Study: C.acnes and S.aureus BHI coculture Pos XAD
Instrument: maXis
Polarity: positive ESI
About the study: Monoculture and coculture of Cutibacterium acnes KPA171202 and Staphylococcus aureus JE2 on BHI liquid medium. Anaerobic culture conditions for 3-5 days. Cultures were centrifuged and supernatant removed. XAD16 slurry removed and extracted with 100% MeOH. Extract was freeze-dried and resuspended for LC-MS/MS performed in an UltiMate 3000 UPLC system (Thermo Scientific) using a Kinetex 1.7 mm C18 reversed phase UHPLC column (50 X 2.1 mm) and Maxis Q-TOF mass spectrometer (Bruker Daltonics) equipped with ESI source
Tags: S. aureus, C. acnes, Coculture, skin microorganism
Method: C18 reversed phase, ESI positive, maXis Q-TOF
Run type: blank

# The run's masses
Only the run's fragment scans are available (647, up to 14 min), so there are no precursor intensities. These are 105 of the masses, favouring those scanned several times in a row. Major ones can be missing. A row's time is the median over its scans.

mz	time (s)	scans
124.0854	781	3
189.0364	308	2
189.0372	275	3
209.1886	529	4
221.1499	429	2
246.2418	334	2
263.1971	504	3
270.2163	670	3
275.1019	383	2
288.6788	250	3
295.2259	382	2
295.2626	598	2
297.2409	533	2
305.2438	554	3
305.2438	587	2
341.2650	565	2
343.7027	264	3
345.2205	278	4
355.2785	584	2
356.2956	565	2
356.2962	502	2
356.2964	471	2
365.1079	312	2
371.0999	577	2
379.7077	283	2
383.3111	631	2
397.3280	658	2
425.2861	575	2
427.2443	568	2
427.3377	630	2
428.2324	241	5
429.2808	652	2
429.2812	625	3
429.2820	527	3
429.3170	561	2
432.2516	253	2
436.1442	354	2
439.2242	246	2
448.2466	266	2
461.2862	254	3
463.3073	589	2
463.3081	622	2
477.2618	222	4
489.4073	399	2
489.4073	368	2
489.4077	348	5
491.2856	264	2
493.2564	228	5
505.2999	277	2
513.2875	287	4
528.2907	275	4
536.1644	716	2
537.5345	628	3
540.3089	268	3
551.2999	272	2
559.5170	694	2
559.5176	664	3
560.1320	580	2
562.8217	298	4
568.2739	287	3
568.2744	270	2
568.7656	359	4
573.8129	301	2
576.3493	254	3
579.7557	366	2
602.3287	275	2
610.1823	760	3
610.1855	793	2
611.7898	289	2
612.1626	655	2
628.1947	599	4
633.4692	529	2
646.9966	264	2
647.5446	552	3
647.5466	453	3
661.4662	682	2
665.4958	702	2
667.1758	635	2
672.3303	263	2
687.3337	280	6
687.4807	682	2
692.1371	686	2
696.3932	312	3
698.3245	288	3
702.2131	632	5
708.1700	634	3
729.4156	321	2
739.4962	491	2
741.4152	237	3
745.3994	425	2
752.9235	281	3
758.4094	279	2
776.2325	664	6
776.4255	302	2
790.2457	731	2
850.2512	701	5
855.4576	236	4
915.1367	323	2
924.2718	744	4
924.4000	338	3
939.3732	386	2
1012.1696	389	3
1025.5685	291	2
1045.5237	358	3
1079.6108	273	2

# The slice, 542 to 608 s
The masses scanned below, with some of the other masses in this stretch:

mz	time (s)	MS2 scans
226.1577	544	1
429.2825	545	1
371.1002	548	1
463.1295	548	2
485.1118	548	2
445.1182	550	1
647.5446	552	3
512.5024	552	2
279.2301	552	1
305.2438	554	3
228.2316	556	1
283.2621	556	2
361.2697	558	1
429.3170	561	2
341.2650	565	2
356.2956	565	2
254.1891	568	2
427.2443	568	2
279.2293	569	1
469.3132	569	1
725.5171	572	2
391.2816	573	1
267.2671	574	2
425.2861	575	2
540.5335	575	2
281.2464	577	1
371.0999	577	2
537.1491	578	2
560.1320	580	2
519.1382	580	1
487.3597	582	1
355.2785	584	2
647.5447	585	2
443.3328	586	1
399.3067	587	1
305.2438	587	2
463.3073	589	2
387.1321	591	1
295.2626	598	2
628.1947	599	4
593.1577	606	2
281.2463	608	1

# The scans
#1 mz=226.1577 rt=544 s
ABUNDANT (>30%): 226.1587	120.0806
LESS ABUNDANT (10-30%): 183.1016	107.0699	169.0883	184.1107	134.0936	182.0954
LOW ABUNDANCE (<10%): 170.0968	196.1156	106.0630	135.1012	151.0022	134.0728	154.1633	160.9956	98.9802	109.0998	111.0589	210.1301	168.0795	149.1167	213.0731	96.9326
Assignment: Mass differences fit C3H6 to 184.1107. Best ion formula, uncertain: C16H20N+. The call may need more than this one scan.

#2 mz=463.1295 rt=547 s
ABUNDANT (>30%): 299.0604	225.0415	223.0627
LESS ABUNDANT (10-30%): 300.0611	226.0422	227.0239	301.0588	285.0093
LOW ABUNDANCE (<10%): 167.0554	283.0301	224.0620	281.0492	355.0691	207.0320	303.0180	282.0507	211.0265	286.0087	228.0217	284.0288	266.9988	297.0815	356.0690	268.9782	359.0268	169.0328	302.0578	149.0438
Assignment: Reads as siloxane background ion.

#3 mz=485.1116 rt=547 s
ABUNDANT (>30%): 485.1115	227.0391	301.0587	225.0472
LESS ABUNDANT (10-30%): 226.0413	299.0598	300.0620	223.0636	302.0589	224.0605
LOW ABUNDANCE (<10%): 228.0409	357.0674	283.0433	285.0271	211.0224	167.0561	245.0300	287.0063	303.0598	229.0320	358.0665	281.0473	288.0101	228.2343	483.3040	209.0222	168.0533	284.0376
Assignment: Reads as siloxane background ion.

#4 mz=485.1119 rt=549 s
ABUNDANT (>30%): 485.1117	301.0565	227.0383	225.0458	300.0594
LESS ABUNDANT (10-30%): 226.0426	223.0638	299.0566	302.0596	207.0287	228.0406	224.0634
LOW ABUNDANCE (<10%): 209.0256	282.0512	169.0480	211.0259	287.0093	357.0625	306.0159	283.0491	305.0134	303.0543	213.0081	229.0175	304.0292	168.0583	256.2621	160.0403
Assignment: Best ion formula, uncertain: C23H21F3N2NaO3S+. This ion alone may not settle the call.

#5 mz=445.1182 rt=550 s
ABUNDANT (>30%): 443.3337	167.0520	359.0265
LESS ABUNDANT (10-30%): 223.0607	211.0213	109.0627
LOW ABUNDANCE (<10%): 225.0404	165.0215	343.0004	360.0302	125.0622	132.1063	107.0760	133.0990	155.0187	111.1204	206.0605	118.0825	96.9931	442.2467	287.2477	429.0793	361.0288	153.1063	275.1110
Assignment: Reads as siloxane background ion.

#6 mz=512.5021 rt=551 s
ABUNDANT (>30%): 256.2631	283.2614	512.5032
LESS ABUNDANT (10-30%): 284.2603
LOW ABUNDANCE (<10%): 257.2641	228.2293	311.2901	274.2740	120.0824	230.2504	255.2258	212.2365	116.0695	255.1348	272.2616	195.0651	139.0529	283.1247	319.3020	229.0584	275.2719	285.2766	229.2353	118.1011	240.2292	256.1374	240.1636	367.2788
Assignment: Fragment formulas: 283.2614 C18H35O2+, 274.2740 C16H36NO2+, 256.2631 C16H34NO+. The ion is C32H66NO3+. Class: Fatty Acyls.

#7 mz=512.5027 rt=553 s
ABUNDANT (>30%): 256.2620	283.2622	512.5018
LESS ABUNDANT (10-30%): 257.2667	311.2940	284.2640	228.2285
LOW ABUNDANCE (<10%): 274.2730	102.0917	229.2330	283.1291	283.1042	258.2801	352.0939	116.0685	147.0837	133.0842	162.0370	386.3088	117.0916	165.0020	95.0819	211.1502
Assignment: The ion is C32H66NO3+. A better scan would help confirm this.

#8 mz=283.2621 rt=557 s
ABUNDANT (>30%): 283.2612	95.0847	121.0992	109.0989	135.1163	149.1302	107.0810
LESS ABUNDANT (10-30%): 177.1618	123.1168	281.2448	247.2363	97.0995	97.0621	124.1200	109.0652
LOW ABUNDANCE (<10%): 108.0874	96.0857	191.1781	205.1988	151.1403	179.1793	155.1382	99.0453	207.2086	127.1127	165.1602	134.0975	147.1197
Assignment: Fragments with one fitting formula: 123.1168 C9H15+, 95.0847 C7H11+.

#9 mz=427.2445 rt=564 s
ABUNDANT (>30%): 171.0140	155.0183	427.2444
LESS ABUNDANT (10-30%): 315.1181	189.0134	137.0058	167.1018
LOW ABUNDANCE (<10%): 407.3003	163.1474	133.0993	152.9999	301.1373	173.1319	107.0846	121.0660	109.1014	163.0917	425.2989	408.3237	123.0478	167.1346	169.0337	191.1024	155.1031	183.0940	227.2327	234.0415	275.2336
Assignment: Fragments with one fitting formula: 173.1319 C13H17+, 163.1474 C12H19+, 109.1014 C8H13+, 107.0846 C8H11+.

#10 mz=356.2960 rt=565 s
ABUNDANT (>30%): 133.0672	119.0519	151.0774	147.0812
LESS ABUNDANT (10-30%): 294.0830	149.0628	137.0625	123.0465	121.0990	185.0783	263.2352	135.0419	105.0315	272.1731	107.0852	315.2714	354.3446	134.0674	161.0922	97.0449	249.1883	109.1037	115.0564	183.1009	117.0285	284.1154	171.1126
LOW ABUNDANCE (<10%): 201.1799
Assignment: Fragments with one fitting formula: 107.0852 C8H11+.

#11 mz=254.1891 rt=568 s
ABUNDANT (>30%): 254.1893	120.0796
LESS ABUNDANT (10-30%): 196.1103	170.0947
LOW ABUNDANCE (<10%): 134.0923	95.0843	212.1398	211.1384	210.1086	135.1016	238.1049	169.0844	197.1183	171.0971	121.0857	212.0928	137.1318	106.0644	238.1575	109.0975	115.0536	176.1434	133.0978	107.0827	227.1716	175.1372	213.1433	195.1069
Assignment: Fragments with one fitting formula: 120.0796 C8H10N+.

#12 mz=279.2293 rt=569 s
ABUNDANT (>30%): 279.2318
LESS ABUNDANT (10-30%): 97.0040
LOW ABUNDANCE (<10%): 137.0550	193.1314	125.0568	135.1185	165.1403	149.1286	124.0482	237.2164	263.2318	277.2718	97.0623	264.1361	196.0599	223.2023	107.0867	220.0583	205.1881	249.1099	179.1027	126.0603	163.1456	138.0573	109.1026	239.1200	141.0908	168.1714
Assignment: Not annotated.

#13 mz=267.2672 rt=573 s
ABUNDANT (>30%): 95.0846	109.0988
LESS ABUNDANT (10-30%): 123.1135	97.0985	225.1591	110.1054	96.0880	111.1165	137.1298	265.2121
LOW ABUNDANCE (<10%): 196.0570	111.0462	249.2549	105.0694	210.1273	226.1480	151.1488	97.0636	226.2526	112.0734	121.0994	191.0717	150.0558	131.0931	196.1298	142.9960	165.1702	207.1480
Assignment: Peaks explained: 111.1165 C8H15+, 95.0846 C7H11+. Likely formula C18H34O ([M+H]+, ion C18H35O+). Much of the strong signal is not assigned to this ion.

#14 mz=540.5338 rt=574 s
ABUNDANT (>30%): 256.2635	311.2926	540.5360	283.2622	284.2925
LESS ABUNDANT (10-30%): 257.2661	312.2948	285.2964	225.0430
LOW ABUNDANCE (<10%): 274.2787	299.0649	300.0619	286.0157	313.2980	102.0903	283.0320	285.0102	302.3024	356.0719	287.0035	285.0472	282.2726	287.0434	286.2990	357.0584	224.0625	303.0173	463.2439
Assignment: Best ion formula, uncertain: C34H70NO3+. A better scan would help confirm this.

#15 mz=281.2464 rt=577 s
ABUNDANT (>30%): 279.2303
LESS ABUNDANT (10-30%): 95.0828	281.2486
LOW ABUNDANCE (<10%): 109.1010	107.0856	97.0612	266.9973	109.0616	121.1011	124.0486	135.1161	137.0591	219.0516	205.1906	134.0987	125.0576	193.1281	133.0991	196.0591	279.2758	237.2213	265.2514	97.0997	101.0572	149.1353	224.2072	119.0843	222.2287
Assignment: Peaks explained: 135.1161 C10H15+, 121.1011 C9H13+, 109.1010 C8H13+, 107.0856 C8H11+. Likely formula C18H32O2 ([M+H]+, ion C18H33O2+).

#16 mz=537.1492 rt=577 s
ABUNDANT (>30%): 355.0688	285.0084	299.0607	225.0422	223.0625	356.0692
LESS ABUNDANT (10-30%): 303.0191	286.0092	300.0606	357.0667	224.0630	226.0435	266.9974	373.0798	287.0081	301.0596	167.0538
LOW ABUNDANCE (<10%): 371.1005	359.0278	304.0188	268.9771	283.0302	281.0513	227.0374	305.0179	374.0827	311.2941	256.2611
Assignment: Reads as siloxane background ion.

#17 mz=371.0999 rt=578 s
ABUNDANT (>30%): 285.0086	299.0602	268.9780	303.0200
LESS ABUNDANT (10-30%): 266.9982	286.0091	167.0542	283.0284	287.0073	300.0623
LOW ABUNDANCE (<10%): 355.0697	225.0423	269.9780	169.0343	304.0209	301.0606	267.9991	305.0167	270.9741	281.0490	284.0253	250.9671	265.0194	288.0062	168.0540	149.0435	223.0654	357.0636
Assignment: Reads as siloxane background ion.

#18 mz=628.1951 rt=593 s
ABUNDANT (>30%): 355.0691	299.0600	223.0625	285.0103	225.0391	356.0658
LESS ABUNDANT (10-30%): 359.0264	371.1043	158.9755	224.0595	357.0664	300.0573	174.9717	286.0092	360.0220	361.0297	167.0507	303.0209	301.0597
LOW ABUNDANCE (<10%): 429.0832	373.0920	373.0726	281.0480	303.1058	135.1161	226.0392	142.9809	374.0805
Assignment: Reads as siloxane background ion.

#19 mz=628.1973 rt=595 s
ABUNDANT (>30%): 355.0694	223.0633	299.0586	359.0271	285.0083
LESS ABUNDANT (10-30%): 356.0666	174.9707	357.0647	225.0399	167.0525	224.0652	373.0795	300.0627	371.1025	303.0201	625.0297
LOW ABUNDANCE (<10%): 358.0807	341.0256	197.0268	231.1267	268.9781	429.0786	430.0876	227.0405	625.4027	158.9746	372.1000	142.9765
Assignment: Reads as siloxane background ion.

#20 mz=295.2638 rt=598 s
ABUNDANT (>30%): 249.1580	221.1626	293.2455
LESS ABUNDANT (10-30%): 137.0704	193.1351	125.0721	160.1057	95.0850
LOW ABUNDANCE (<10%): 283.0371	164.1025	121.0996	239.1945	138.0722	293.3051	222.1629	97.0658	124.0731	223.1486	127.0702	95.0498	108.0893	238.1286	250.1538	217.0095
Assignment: Fragments with one fitting formula: 95.0850 C7H11+, 95.0498 C6H7O+.

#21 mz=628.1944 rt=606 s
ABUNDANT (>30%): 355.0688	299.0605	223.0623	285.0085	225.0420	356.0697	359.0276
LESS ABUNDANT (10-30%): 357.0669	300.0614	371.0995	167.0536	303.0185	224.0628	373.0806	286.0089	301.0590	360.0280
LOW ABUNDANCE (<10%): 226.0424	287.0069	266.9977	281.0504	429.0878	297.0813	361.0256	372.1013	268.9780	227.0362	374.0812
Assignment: Reads as siloxane background ion.

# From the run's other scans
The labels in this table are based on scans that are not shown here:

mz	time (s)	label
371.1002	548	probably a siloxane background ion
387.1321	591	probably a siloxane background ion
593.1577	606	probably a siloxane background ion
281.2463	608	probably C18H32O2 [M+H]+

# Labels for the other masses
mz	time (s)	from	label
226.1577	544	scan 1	tentatively C16H20N+
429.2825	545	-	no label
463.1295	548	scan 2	probably a siloxane background ion
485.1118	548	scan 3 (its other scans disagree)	probably a siloxane background ion
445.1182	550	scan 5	probably a siloxane background ion
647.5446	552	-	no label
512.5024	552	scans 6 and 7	C32H66NO3+
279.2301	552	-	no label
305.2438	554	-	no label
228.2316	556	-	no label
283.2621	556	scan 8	no label
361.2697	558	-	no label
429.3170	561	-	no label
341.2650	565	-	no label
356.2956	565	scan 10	no label
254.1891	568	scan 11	no label
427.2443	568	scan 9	no label
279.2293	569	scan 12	no label
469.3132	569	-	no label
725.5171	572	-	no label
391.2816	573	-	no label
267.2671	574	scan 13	probably C18H34O [M+H]+ (the spectrum may be mixed)
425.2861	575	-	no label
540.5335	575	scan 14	tentatively C34H70NO3+
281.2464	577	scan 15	probably C18H32O2 [M+H]+
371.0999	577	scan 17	probably a siloxane background ion
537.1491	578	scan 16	probably a siloxane background ion
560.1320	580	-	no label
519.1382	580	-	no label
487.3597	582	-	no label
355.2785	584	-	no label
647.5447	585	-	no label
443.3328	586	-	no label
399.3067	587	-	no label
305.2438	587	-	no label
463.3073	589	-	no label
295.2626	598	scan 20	no label
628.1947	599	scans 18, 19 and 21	probably a siloxane background ion